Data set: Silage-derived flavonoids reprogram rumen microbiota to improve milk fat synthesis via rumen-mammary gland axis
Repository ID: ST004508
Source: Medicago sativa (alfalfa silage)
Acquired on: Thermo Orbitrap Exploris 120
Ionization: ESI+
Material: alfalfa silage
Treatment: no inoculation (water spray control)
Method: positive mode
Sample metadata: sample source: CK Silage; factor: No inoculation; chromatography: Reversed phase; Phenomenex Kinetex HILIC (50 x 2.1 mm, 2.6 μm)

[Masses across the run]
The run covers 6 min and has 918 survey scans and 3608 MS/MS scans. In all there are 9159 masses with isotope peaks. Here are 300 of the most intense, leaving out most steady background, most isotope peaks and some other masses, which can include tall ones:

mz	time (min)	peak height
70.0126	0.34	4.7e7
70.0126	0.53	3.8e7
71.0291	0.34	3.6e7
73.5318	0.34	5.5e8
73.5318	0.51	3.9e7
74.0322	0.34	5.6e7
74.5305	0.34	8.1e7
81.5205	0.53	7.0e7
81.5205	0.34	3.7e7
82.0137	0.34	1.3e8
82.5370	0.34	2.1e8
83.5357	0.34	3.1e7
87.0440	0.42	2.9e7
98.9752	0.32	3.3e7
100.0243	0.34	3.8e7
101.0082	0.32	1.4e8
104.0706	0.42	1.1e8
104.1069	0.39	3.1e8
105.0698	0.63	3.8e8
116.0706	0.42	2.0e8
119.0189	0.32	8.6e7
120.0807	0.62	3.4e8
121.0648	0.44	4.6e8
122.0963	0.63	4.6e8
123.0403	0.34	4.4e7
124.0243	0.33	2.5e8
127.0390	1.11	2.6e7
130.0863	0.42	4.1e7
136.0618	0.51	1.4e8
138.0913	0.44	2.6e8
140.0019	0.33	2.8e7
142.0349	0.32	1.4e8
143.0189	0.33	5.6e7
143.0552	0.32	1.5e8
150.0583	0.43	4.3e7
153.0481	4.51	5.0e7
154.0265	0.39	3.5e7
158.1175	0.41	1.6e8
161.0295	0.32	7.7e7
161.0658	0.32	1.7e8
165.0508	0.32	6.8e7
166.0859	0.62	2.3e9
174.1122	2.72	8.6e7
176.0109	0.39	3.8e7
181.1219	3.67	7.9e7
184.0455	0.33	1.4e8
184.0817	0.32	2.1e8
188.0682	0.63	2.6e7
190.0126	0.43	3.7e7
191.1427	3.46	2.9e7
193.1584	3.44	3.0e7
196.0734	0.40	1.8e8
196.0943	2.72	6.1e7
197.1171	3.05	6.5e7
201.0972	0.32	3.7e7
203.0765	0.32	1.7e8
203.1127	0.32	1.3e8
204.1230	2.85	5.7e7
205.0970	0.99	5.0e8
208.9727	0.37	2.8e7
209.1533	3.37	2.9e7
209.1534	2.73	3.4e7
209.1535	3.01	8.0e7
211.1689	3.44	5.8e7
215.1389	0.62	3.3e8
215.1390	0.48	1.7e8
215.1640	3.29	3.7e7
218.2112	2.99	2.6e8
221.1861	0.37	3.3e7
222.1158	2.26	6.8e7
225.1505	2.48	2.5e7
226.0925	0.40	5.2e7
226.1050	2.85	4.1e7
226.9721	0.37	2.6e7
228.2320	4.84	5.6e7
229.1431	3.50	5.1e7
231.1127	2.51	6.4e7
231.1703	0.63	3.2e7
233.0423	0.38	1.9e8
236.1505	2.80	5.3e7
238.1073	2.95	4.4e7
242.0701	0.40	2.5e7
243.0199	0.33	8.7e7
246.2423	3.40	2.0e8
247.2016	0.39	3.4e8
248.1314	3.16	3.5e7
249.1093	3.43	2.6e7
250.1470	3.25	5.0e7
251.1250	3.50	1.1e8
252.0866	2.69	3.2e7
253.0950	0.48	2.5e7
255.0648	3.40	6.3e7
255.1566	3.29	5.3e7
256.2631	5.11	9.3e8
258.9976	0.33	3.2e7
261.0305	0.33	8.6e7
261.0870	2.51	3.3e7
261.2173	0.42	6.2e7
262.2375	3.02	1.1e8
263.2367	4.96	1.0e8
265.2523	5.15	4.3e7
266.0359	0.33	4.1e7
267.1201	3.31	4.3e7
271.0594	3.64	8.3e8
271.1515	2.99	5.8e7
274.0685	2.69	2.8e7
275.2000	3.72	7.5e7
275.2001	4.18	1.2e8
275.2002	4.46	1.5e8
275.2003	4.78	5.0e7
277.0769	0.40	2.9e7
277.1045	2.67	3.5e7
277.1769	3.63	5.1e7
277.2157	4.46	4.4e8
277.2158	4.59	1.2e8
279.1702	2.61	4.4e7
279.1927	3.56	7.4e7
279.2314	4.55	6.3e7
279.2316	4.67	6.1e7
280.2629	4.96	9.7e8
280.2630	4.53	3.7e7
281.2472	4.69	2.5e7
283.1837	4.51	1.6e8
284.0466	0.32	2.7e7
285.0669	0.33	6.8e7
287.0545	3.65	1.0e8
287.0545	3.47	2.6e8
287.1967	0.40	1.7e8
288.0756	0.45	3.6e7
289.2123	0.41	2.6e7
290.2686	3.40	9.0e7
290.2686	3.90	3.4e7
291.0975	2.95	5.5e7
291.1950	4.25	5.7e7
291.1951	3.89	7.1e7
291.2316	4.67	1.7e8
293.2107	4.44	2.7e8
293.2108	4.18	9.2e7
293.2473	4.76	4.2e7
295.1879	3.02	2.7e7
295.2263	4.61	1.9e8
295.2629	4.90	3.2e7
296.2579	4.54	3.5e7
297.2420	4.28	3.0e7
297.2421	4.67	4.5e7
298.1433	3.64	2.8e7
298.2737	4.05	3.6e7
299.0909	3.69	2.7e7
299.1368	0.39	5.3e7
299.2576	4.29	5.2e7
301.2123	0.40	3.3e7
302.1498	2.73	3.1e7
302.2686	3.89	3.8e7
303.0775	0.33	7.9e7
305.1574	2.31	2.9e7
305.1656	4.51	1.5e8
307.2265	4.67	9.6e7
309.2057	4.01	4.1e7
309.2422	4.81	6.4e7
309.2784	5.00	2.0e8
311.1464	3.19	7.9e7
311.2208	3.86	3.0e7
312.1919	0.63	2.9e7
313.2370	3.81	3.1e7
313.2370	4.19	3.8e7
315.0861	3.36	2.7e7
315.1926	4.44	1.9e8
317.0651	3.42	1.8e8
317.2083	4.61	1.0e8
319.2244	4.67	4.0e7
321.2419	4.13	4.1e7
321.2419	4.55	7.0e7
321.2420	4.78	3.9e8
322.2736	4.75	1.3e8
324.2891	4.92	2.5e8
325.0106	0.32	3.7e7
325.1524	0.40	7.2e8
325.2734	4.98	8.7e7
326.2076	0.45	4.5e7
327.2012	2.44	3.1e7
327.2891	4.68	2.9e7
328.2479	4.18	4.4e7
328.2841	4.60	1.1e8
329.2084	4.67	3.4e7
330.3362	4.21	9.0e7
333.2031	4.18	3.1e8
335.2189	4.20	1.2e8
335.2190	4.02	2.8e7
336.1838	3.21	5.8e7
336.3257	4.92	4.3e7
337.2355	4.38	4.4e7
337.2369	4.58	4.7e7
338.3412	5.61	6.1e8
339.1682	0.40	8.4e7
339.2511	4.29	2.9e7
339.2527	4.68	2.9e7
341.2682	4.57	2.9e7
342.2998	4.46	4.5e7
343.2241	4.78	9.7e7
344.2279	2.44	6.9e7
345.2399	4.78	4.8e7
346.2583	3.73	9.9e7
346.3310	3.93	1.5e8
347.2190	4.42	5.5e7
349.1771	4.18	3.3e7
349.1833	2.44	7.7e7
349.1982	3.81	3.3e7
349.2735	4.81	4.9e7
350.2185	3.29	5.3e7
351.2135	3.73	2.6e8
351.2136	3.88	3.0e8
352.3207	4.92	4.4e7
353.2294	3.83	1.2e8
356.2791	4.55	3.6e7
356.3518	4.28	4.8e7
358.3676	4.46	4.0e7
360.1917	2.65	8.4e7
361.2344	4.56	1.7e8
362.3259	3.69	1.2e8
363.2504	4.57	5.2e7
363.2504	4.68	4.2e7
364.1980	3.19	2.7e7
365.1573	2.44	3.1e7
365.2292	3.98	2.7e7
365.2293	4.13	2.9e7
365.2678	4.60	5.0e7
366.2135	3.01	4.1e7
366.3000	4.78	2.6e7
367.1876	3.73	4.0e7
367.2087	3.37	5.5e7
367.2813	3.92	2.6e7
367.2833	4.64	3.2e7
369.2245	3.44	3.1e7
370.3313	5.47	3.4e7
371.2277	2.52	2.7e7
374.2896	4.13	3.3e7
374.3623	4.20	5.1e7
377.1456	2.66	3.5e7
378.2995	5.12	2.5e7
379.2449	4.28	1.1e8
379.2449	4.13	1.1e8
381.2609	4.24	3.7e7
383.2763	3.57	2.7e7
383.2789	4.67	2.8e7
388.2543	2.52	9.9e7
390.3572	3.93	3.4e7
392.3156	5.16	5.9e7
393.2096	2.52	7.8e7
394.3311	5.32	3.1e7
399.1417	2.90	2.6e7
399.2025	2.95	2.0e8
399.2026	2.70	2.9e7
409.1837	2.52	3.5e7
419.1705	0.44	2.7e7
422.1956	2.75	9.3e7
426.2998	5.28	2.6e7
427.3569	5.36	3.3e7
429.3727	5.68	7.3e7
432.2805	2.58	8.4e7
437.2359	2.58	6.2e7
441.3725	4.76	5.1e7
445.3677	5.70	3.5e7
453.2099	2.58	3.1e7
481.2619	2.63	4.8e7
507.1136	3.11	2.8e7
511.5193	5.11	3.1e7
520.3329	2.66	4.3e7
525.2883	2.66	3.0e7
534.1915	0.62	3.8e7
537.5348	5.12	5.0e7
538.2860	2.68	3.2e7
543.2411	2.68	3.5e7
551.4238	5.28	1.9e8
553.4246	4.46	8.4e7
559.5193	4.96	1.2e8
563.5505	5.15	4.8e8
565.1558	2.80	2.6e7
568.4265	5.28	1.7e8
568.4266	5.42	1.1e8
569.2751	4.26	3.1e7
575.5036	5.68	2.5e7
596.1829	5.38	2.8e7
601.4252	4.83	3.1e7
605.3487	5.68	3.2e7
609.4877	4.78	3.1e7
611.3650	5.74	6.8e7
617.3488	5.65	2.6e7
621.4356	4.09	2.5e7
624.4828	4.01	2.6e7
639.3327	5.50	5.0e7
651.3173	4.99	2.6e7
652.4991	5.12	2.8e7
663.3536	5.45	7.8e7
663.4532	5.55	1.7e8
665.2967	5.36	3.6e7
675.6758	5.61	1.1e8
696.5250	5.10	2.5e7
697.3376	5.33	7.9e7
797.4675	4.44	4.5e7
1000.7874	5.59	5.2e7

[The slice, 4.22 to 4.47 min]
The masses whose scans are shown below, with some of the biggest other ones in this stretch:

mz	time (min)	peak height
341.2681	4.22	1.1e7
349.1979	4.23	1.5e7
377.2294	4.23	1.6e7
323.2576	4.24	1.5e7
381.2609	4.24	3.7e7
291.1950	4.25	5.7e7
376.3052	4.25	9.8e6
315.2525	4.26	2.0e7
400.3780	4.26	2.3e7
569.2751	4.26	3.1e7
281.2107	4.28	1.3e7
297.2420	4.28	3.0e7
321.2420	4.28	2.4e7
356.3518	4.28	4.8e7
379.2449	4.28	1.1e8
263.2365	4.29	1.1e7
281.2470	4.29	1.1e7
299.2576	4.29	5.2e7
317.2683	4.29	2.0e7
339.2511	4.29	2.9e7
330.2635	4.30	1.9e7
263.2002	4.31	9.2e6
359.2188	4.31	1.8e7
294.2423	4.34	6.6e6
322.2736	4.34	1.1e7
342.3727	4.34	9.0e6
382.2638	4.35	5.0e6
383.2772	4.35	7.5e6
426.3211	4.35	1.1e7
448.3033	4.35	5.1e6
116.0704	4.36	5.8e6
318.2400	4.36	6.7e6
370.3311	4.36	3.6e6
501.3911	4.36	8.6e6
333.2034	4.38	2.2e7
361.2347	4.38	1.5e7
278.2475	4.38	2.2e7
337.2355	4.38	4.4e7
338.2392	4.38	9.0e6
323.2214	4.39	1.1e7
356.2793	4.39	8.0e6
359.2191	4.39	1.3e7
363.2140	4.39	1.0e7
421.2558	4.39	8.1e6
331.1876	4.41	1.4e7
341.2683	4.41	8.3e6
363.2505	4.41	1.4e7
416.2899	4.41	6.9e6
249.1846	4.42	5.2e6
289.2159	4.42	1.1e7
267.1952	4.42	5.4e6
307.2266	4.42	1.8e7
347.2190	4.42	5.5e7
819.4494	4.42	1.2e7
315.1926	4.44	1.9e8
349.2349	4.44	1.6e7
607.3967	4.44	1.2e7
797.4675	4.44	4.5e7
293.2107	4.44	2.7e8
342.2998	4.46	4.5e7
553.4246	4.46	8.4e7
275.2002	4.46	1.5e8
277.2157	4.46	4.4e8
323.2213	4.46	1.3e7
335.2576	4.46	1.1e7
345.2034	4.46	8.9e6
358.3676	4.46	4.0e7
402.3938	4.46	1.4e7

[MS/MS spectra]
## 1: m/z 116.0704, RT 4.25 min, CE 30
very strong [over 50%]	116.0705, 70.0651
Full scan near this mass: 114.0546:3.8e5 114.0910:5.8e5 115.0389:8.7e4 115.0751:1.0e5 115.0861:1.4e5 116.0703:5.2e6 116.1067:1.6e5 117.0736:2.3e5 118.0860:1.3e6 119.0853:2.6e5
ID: C5H10NO2+; most likely C5H9NO2 as [M+H]+. No structure assigned. Confidence 0.77. Likely class: Carboxylic acids and derivatives.
Peaks: 70.0651: C4H8N+ loss of CH2O2 | 116.0705: C5H10NO2+ (precursor)
Possible structures for C5H9NO2 [M+H]+ (probability): Proline, O=C(O)C1CCCN1 (0.34) | 2-amino-3-methylbut-3-enoic acid, C=C(C)C(N)C(=O)O (0.03) | not listed (0.63)

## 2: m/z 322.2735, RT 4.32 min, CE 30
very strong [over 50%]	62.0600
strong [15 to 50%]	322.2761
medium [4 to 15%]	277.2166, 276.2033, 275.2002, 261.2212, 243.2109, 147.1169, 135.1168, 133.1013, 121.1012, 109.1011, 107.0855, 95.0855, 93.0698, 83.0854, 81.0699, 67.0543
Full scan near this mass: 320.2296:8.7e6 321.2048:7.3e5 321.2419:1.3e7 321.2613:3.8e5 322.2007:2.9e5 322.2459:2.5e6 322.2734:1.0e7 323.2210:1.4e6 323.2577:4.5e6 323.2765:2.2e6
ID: A weak lead: NAE 18:3, C20H35NO2, [M+H]+. Confidence 0.96.
Peaks: 62.0600: C2H8NO+ | 67.0543: C5H7+ | 81.0699: C6H9+ | 83.0854: C6H11+ | 93.0698: C7H9+ | 95.0855: C7H11+ | 107.0855: C8H11+ | 109.1011: C8H13+ | 121.1012: C9H13+ | 133.1013: C10H13+ | 135.1168: C10H15+ | 147.1169: C11H15+ | 243.2109: C18H27+ | 261.2212: C18H29O+ loss of C2H7NO | 277.2166: C18H29O2+ loss of C2H7N | 322.2761: C20H36NO2+ (precursor)

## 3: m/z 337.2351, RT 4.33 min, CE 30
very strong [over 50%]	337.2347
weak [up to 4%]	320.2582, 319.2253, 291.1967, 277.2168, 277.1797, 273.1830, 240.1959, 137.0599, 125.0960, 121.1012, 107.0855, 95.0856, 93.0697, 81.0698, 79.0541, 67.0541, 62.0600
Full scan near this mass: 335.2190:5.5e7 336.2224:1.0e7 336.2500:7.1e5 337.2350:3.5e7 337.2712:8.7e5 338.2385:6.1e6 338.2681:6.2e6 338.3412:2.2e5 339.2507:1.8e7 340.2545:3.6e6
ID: Tentative composition C18H34NaO4+. The call may need more than this one scan. Confidence 0.70.
Peaks: 67.0541: C5H7+ | 79.0541: C6H7+ | 81.0698: C6H9+ | 93.0697: C7H9+ | 95.0856: C7H11+ | 107.0855: C8H11+ | 121.1012: C9H13+ | 125.0960: C8H13O+ | 137.0599: C8H9O2+ | 277.2168: C18H29O2+ | 319.2253: C18H32NaO3+ loss of H2O | 337.2347: C18H34NaO4+ (precursor)

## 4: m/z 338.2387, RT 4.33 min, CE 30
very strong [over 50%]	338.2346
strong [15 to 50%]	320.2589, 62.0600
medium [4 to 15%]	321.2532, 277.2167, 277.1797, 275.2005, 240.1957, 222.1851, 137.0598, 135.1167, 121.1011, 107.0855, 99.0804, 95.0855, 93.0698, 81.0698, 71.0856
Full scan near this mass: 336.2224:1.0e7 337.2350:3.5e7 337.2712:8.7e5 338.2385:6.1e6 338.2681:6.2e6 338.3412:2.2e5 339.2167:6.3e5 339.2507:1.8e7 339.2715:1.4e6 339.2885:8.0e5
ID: By mass alone: 135.1167 C10H15+, 121.1011 C9H13+, 107.0855 C8H11+, 99.0804 C6H11O+, 95.0855 C7H11+, 93.0698 C7H9+, 81.0698 C6H9+, 71.0856 C5H11+, 62.0600 C2H8NO+. The spectrum may be mixed.

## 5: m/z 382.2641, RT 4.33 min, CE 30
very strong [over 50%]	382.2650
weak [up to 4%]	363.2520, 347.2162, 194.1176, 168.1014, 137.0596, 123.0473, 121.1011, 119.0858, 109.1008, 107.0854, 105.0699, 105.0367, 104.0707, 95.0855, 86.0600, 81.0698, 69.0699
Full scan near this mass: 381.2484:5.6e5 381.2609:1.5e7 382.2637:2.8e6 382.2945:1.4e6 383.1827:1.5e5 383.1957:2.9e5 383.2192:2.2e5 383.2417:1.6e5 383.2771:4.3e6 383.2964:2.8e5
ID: By mass alone: 121.1011 C9H13+, 119.0858 C9H11+, 109.1008 C8H13+, 107.0854 C8H11+, 105.0699 C8H9+, 104.0707 C4H10NO2+, 95.0855 C7H11+, 86.0600 C4H8NO+, 81.0698 C6H9+, 69.0699 C5H9+.

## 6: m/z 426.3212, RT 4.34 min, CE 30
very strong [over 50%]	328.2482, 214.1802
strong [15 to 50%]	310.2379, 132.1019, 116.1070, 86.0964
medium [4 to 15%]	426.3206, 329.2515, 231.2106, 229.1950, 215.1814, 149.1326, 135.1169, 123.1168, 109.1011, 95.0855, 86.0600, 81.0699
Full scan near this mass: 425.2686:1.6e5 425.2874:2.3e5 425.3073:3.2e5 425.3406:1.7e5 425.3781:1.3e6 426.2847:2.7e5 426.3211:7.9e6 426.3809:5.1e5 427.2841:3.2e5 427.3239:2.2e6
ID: Tentative composition C24H44NO5+. Confidence 0.70.
Peaks: 81.0699: C6H9+ | 86.0600: C4H8NO+ | 86.0964: C5H12N+ | 95.0855: C7H11+ | 109.1011: C8H13+ | 116.1070: C6H14NO+ | 123.1168: C9H15+ | 132.1019: C6H14NO2+ | 135.1169: C10H15+ | 149.1326: C11H17+ | 214.1802: C12H24NO2+ | 229.1950: C17H25+ | 231.2106: C17H27+ | 310.2379: C18H32NO3+ | 328.2482: C18H34NO4+ loss of C6H10O | 426.3206: C24H44NO5+ (precursor)

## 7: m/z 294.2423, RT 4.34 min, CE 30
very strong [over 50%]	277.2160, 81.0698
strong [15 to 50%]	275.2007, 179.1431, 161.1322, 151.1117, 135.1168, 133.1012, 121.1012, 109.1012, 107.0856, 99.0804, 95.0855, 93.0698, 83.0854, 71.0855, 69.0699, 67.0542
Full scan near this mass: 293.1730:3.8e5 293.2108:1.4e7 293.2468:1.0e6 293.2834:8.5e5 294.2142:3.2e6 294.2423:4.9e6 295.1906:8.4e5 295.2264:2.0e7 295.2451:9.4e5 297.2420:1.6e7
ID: The ion is C18H32NO2+. Possibly formed in the source. Confidence 1.00.
Peaks: 67.0542: C5H7+ | 69.0699: C5H9+ | 71.0855: C5H11+ | 81.0698: C6H9+ | 83.0854: C6H11+ | 93.0698: C7H9+ | 95.0855: C7H11+ | 99.0804: C6H11O+ | 107.0856: C8H11+ | 109.1012: C8H13+ | 121.1012: C9H13+ | 133.1012: C10H13+ | 135.1168: C10H15+ | 151.1117: C10H15O+ | 161.1322: C12H17+ | 179.1431: C12H19O+ | 277.2160: C18H29O2+ loss of NH3

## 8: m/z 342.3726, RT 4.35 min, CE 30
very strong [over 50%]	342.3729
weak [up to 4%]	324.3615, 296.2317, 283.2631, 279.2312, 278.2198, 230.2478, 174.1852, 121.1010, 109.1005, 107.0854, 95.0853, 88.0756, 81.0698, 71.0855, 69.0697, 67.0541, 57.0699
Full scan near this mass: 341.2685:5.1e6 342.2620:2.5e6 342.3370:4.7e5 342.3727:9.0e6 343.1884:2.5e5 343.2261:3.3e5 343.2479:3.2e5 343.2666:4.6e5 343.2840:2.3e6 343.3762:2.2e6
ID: Losses from the precursor: H2O to 324.3615. By mass alone: 174.1852 C10H24NO+, 121.1010 C9H13+, 109.1005 C8H13+, 107.0854 C8H11+, 95.0853 C7H11+, 88.0756 C4H10NO+, 81.0698 C6H9+, 71.0855 C5H11+, 69.0697 C5H9+, 67.0541 C5H7+, 57.0699 C4H9+.

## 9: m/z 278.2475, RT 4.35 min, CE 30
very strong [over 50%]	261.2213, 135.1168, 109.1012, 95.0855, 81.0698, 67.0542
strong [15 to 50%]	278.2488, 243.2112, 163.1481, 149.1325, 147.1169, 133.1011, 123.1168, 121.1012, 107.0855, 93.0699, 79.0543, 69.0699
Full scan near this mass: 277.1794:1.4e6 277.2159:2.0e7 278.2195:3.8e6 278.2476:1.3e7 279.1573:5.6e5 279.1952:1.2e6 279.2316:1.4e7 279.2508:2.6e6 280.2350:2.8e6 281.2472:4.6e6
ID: The ion is C18H32NO+. Confidence 0.98.
Peaks: 67.0542: C5H7+ | 69.0699: C5H9+ | 79.0543: C6H7+ | 81.0698: C6H9+ | 93.0699: C7H9+ | 95.0855: C7H11+ | 107.0855: C8H11+ | 109.1012: C8H13+ | 121.1012: C9H13+ | 123.1168: C9H15+ | 133.1011: C10H13+ | 135.1168: C10H15+ | 147.1169: C11H15+ | 149.1325: C11H17+ | 163.1481: C12H19+ | 243.2112: C18H27+ loss of H2O + NH3 | 261.2213: C18H29O+ loss of NH3 | 278.2488: C18H32NO+ (precursor)

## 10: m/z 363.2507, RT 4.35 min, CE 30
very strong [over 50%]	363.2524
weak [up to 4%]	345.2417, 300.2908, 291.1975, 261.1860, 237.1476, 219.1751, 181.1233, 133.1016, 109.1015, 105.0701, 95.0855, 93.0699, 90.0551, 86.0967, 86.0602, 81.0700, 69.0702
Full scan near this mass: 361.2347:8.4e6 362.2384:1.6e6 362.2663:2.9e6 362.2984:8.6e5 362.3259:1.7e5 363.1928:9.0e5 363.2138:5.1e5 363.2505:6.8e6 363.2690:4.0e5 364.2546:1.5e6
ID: By mass alone: 133.1016 C10H13+, 109.1015 C8H13+, 105.0701 C8H9+, 95.0855 C7H11+, 93.0699 C7H9+, 90.0551 C3H8NO2+, 86.0967 C5H12N+, 86.0602 C4H8NO+, 81.0700 C6H9+, 69.0702 C5H9+.

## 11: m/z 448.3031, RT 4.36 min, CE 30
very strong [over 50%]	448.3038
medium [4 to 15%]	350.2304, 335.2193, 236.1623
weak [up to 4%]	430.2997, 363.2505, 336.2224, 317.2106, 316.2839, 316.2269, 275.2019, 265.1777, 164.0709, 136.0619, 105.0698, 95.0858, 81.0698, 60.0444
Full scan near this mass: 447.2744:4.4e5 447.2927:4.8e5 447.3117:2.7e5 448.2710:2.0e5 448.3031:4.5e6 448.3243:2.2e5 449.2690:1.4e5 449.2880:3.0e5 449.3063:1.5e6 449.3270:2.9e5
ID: By mass alone: 136.0619 C5H6N5+, 105.0698 C8H9+, 95.0858 C7H11+, 81.0698 C6H9+, 60.0444 C2H6NO+. Ranked ion formulas (unconfirmed): C24H43NNaO5+ 0.13.

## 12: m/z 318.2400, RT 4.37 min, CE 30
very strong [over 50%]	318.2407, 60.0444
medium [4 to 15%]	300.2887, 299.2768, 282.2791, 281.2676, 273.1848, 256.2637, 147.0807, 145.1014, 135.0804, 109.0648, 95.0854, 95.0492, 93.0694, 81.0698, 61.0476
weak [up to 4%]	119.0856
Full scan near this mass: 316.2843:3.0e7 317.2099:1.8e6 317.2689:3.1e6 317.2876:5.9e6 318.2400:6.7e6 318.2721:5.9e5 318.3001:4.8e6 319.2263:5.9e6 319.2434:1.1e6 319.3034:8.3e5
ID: The ion is C18H33NNaO2+. This ion alone may not settle the call. Confidence 0.98.
Peaks: 60.0444: C2H6NO+ | 81.0698: C6H9+ | 93.0694: C7H9+ | 95.0492: C6H7O+ | 95.0854: C7H11+ | 109.0648: C7H9O+ | 119.0856: C9H11+ | 135.0804: C9H11O+ | 145.1014: C11H13+ | 147.0807: C10H11O+ | 318.2407: C18H33NNaO2+ (precursor)

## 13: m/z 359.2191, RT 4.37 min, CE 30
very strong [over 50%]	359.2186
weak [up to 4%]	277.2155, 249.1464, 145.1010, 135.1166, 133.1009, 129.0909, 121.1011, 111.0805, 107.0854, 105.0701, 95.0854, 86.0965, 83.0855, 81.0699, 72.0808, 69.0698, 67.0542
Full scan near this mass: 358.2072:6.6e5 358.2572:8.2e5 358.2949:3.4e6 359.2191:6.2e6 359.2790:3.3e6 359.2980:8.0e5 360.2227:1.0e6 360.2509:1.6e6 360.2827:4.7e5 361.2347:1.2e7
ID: By mass alone: 145.1010 C11H13+, 135.1166 C10H15+, 133.1009 C10H13+, 129.0909 C7H13O2+, 121.1011 C9H13+, 111.0805 C7H11O+, 107.0854 C8H11+, 105.0701 C8H9+, 95.0854 C7H11+, 86.0965 C5H12N+, 83.0855 C6H11+, 81.0699 C6H9+, 72.0808 C4H10N+, 69.0698 C5H9+, 67.0542 C5H7+.

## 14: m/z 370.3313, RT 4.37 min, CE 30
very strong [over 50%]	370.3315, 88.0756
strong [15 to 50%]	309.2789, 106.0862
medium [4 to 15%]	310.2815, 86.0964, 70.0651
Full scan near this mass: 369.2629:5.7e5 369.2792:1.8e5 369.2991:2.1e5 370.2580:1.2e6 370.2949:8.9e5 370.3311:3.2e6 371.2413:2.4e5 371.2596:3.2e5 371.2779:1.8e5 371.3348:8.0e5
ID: Probably FA 18:1 amide of diethanolamine, C22H43NO3, as [M+H]+. Confidence 0.74.
Peaks: 70.0651: C4H8N+ | 86.0964: C5H12N+ | 88.0756: C4H10NO+ | 106.0862: C4H12NO2+ | 309.2789: C20H37O2+ loss of C2H7NO | 370.3315: C22H44NO3+ (precursor)

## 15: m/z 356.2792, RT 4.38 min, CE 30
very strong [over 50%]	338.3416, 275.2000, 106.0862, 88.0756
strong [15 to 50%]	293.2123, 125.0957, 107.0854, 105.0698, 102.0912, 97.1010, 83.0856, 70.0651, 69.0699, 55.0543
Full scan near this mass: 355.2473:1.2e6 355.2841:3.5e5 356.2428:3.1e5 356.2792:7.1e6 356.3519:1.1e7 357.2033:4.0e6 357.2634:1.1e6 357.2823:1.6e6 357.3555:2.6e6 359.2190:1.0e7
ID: Tentative composition C20H38NO4+. Confidence 0.76. The spectrum may be mixed.
Peaks: 55.0543: C4H7+ | 69.0699: C5H9+ | 83.0856: C6H11+ | 97.1010: C7H13+ | 105.0698: C8H9+ | 107.0854: C8H11+ | 125.0957: C8H13O+ | 275.2000: C18H27O2+ | 293.2123: C18H29O3+

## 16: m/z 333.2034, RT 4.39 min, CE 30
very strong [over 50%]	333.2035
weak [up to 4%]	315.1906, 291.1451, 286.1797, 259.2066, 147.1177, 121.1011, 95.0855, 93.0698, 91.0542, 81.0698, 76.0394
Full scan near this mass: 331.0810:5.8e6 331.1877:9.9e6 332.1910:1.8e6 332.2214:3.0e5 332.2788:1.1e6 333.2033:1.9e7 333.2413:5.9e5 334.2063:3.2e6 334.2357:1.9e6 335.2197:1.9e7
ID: The ion is C18H30NaO4+. This ion alone may not settle the call. Confidence 0.98.
Peaks: 81.0698: C6H9+ | 91.0542: C7H7+ | 93.0698: C7H9+ | 95.0855: C7H11+ | 121.1011: C9H13+ | 147.1177: C11H15+ | 259.2066: C18H27O+ | 333.2035: C18H30NaO4+ (precursor)

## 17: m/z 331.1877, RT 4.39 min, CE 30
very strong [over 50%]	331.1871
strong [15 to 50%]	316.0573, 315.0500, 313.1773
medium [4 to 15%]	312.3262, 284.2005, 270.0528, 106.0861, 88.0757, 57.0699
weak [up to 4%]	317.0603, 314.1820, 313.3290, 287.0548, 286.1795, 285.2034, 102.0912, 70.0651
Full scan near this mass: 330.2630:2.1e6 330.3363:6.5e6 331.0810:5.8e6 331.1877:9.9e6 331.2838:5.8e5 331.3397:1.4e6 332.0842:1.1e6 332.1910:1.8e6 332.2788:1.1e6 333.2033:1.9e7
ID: The ion is C18H28NaO4+. This scan alone may not settle the call.

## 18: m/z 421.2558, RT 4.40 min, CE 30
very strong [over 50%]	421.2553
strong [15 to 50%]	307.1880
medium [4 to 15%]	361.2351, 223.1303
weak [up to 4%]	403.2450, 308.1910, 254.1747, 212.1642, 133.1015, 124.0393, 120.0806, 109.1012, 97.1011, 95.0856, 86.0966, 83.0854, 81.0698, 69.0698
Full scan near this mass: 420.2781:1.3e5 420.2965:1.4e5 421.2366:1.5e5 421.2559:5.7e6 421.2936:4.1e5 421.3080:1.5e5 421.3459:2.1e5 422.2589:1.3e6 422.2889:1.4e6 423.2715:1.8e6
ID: C22H38NaO6+; most likely C22H38O6 as [M+Na]+. No structure assigned. Confidence 0.92. Likely class: Prenol lipids. This scan alone may not settle the call.
Peaks: 69.0698: C5H9+ | 81.0698: C6H9+ | 83.0854: C6H11+ | 95.0856: C7H11+ | 97.1011: C7H13+ | 109.1012: C8H13+ | 133.1015: C10H13+ | 223.1303: C11H20NaO3+ | 307.1880: C16H28NaO4+ | 361.2351: C20H34NaO4+ loss of C2H4O2 | 403.2450: C22H36NaO5+ loss of H2O | 421.2553: C22H38NaO6+ (precursor)

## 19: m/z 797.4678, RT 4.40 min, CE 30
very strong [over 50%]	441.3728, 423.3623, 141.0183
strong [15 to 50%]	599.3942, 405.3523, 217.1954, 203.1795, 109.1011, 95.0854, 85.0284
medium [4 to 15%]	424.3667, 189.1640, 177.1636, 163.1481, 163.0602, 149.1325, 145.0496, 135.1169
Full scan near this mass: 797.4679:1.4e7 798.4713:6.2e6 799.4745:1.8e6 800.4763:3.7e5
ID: [M+H]+ of C42H68O14; a weak lead is Soyasaponin III, CC1(C)CC(O)C2(C)CCC3(C)C(=CCC4C5(C)CCC(OC6OC(C(=O)O)C(O)C(O)C6OC6OC(CO)C(O)C(O)C6O)C(C)(CO)C5CCC43C)C2C1 or something close to it. Confidence 0.52.
Peaks: 85.0284: C4H5O2+ | 95.0854: C7H11+ | 109.1011: C8H13+ | 135.1169: C10H15+ | 141.0183: C6H5O4+ | 145.0496: C6H9O4+ | 149.1325: C11H17+ | 163.0602: C6H11O5+ | 163.1481: C12H19+ | 177.1636: C13H21+ | 189.1640: C14H21+ | 203.1795: C15H23+ | 217.1954: C16H25+ | 405.3523: C30H45+ | 423.3623: C30H47O+ | 441.3728: C30H49O2+ | 599.3942: C36H55O7+
Possible structures for C42H68O14 [M+H]+ (probability): Soyasaponin III, CC1(C)CC(O)C2(C)CCC3(C)C(=CCC4C5(C)CCC(OC6OC(C(=O)O)C(O)C(O)C6OC6OC(CO)C(O)C(O)C6O)C(C)(CO)C5CCC43C)C2C1 (0.29) | not listed (0.71)

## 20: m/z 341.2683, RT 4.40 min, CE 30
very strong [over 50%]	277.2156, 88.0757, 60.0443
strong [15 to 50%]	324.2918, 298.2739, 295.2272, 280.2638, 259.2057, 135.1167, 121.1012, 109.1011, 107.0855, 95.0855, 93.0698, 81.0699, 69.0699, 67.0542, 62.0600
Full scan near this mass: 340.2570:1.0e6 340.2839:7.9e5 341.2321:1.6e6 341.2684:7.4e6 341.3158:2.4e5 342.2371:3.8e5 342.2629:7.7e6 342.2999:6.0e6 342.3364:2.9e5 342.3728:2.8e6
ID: C20H37O4+; most likely C20H36O4 as [M+H]+. No structure assigned. Confidence 0.82.
Peaks: 67.0542: C5H7+ | 69.0699: C5H9+ | 81.0699: C6H9+ | 93.0698: C7H9+ | 95.0855: C7H11+ | 107.0855: C8H11+ | 109.1011: C8H13+ | 121.1012: C9H13+ | 135.1167: C10H15+ | 259.2057: C18H27O+ | 277.2156: C18H29O2+ | 295.2272: C18H31O3+ loss of C2H6O

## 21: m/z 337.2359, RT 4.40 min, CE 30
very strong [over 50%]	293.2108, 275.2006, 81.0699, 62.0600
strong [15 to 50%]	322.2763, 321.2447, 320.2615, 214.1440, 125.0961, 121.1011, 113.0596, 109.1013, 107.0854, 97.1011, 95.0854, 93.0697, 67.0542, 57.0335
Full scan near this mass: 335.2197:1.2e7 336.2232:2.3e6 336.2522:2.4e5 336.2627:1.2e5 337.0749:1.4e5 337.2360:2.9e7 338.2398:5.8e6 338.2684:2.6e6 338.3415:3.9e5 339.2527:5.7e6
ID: Tentative composition C20H33O4+. Confidence 0.76.
Peaks: 57.0335: C3H5O+ | 67.0542: C5H7+ | 81.0699: C6H9+ | 93.0697: C7H9+ | 95.0854: C7H11+ | 97.1011: C7H13+ | 107.0854: C8H11+ | 109.1013: C8H13+ | 113.0596: C6H9O2+ | 121.1011: C9H13+ | 125.0961: C8H13O+ | 275.2006: C18H27O2+ loss of C2H6O2 | 293.2108: C18H29O3+ loss of C2H4O

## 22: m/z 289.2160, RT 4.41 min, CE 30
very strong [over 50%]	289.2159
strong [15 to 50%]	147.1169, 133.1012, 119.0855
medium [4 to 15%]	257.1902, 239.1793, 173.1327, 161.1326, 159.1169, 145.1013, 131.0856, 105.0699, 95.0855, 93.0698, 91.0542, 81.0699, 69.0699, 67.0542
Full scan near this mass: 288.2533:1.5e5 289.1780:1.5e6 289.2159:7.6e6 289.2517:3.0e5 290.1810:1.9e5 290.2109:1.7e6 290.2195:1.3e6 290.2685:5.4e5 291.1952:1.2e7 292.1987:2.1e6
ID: The ion is C19H29O2+. Confidence 1.00.
Peaks: 67.0542: C5H7+ | 69.0699: C5H9+ | 81.0699: C6H9+ | 91.0542: C7H7+ | 93.0698: C7H9+ | 95.0855: C7H11+ | 105.0699: C8H9+ | 119.0855: C9H11+ | 131.0856: C10H11+ | 133.1012: C10H13+ | 145.1013: C11H13+ | 147.1169: C11H15+ | 159.1169: C12H15+ | 161.1326: C12H17+ | 173.1327: C13H17+ | 239.1793: C18H23+ | 257.1902: C18H25O+ loss of CH4O | 289.2159: C19H29O2+ (precursor)

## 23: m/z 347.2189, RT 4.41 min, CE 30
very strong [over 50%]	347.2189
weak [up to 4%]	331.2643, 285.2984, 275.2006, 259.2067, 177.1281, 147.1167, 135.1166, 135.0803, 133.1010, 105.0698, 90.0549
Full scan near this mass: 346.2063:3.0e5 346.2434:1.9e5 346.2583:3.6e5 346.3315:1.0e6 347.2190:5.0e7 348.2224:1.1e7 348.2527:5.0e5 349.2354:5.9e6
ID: The ion is C19H32NaO4+. This ion alone may not settle the call. Confidence 0.93.
Peaks: 105.0698: C8H9+ | 133.1010: C10H13+ | 135.0803: C9H11O+ | 135.1166: C10H15+ | 147.1167: C11H15+ | 177.1281: C12H17O+ | 259.2067: C18H27O+ | 275.2006: C18H27O2+ | 347.2189: C19H32NaO4+ (precursor)

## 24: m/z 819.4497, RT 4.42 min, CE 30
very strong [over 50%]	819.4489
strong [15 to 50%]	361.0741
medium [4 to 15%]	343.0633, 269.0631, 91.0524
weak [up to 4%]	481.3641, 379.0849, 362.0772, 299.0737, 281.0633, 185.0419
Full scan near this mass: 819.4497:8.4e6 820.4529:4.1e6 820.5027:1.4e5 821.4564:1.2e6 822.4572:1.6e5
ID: Appears at about the same time as scan 19, and the two masses fit one molecule, C42H68O14, as [M+H]+ there and [M+Na]+ here. So this ion is probably C42H68NaO14+.
Peaks: 185.0419: C6H10NaO5+ | 269.0631: C10H14NaO7+ | 281.0633: C11H14NaO7+ | 299.0737: C11H16NaO8+ | 343.0633: C12H16NaO10+ | 361.0741: C12H18NaO11+ | 379.0849: C12H20NaO12+ | 481.3641: C30H50NaO3+ | 819.4489: C42H68NaO14+ (precursor)
Possible structures for C42H68O14 [M+Na]+ (probability): Soyasaponin III, CC1(C)CC(O)C2(C)CCC3(C)C(=CCC4C5(C)CCC(OC6OC(C(=O)O)C(O)C(O)C6OC6OC(CO)C(O)C(O)C6O)C(C)(CO)C5CCC43C)C2C1 (0.47) | CC1(C)CCC2(CO)C(O)CC3(C)C(=CCC4C5(C)CCC(OC6OC(C(=O)O)C(O)C(O)C6OC6OC(CO)C(O)C(O)C6O)C(C)(C)C5CCC43C)C2C1 (0.05) | CC1(C)CCC2(C(=O)O)CCC3(C)C(CCC4C5(C)CCCC(C)(OC6OC(C(=O)O)C(O)C(O)C6OC6OC(CO)C(O)C(O)C6O)C5CCC43C)C2(C)C1 (0.04) | not listed (0.44)

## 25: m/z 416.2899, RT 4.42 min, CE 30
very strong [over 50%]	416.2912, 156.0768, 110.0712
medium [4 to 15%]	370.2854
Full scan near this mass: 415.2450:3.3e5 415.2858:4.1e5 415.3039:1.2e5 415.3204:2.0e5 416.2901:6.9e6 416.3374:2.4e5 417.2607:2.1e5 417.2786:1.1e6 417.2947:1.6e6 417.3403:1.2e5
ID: C24H38N3O3+; most likely C24H37N3O3 as [M+H]+. No structure assigned. Confidence 0.98. Likely class: Carboxylic acids and derivatives.
Peaks: 110.0712: C5H8N3+ | 156.0768: C6H10N3O2+ | 370.2854: C23H36N3O+ loss of CH2O2 | 416.2912: C24H38N3O3+ (precursor)

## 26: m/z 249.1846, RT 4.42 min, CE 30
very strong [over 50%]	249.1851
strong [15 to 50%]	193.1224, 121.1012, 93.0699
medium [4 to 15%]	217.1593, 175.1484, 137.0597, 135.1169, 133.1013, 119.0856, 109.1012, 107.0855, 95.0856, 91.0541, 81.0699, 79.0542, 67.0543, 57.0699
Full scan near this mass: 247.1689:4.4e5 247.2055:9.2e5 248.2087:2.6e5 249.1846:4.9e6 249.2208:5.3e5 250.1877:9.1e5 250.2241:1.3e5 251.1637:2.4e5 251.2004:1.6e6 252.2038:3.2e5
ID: The ion is C16H25O2+. Confidence 1.00.
Peaks: 57.0699: C4H9+ | 67.0543: C5H7+ | 79.0542: C6H7+ | 81.0699: C6H9+ | 91.0541: C7H7+ | 93.0699: C7H9+ | 95.0856: C7H11+ | 107.0855: C8H11+ | 109.1012: C8H13+ | 119.0856: C9H11+ | 121.1012: C9H13+ | 133.1013: C10H13+ | 135.1169: C10H15+ | 137.0597: C8H9O2+ | 175.1484: C13H19+ loss of C3H6O2 | 193.1224: C12H17O2+ loss of C4H8 | 217.1593: C15H21O+ loss of CH4O | 249.1851: C16H25O2+ (precursor)

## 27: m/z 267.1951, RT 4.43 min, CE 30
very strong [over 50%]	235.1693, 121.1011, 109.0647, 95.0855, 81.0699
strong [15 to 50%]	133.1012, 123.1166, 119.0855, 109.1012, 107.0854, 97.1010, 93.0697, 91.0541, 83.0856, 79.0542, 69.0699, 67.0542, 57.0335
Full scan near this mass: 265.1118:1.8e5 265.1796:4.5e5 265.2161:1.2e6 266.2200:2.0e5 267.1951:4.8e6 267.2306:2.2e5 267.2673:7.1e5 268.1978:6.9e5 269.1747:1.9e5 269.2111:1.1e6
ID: The ion is C16H27O3+. Confidence 0.99.
Peaks: 57.0335: C3H5O+ | 67.0542: C5H7+ | 69.0699: C5H9+ | 79.0542: C6H7+ | 81.0699: C6H9+ | 83.0856: C6H11+ | 91.0541: C7H7+ | 93.0697: C7H9+ | 95.0855: C7H11+ | 97.1010: C7H13+ | 107.0854: C8H11+ | 109.0647: C7H9O+ | 109.1012: C8H13+ | 119.0855: C9H11+ | 121.1011: C9H13+ | 123.1166: C9H15+ | 133.1012: C10H13+ | 235.1693: C15H23O2+ loss of CH4O

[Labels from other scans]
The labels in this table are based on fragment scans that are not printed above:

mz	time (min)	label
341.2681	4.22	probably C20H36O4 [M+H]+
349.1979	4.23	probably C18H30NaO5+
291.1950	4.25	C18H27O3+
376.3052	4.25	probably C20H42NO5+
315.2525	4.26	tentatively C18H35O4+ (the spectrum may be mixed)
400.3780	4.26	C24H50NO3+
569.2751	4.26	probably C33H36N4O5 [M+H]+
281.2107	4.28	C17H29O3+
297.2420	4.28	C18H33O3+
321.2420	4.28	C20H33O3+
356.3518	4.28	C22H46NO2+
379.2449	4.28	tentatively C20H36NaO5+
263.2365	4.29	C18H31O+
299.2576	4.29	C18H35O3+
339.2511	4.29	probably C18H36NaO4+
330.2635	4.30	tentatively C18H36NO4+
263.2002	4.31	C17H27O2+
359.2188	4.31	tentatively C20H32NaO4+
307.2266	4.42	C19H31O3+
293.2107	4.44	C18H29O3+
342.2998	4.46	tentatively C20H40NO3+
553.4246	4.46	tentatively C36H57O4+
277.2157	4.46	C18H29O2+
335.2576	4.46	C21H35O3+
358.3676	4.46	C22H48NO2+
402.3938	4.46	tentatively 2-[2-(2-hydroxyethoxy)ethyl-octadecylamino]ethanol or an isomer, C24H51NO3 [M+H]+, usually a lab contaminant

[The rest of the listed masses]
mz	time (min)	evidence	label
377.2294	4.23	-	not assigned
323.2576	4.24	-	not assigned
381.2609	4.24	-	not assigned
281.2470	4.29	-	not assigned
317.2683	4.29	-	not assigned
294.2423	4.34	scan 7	C18H32NO2+
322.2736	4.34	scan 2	tentatively NAE 18:3, C20H35NO2 [M+H]+
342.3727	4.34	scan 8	not assigned
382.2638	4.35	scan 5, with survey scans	probably an isotope peak of 381.2610
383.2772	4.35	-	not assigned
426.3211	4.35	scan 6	tentatively C24H44NO5+
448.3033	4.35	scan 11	not assigned
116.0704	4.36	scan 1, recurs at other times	probably C5H9NO2 [M+H]+ (perhaps background, or a peak's tail)
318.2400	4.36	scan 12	probably C18H33NNaO2+
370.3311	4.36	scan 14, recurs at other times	likely FA 18:1 amide of diethanolamine, C22H43NO3 [M+H]+, usually a lab contaminant (perhaps background, or a peak's tail)
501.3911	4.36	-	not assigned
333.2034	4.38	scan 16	probably C18H30NaO4+
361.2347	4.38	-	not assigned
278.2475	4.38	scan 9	C18H32NO+
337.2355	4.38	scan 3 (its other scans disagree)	tentatively C18H34NaO4+
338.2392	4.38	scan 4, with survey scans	probably an isotope peak of 337.2355
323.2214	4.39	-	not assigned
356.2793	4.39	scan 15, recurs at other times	tentatively C20H38NO4+ (the spectrum may be mixed) (perhaps background, or a peak's tail)
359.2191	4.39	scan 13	not assigned
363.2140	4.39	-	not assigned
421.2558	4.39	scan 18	probably C22H38O6 [M+Na]+
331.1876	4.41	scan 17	probably C18H28NaO4+
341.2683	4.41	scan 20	probably C20H36O4 [M+H]+
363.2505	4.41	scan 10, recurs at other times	not assigned (perhaps background, or a peak's tail)
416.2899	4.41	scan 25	probably C24H37N3O3 [M+H]+
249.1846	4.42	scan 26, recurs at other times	C16H25O2+ (perhaps background, or a peak's tail)
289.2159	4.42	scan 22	C19H29O2+
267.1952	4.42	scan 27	C16H27O3+
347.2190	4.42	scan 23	probably C19H32NaO4+
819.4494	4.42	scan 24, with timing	probably [M+Na]+ of the molecule that gives 797.4675 (tentatively Soyasaponin III or an isomer)
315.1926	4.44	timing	probably [M+Na]+ of the molecule that gives 293.2107 (C18H28O3)
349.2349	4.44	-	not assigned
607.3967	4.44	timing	probably [2M+Na]+ of the molecule that gives 293.2107 (C18H28O3)
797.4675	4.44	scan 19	tentatively Soyasaponin III or an isomer, C42H68O14 [M+H]+
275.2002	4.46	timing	probably [M+H-H2O]+ of the molecule that gives 293.2107 (C18H28O3)
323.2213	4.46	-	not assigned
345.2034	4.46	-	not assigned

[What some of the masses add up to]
- At 4.44 min, 2 masses probably come from one molecule, tentatively Soyasaponin III or an isomer (C42H68O14): 797.4675 [M+H]+ and 819.4494 [M+Na]+.
- At 4.44 min, 4 masses probably come from one molecule, C18H28O3: 293.2107 [M+H]+, 315.1926 [M+Na]+, 275.2002 [M+H-H2O]+ and 607.3967 [2M+Na]+.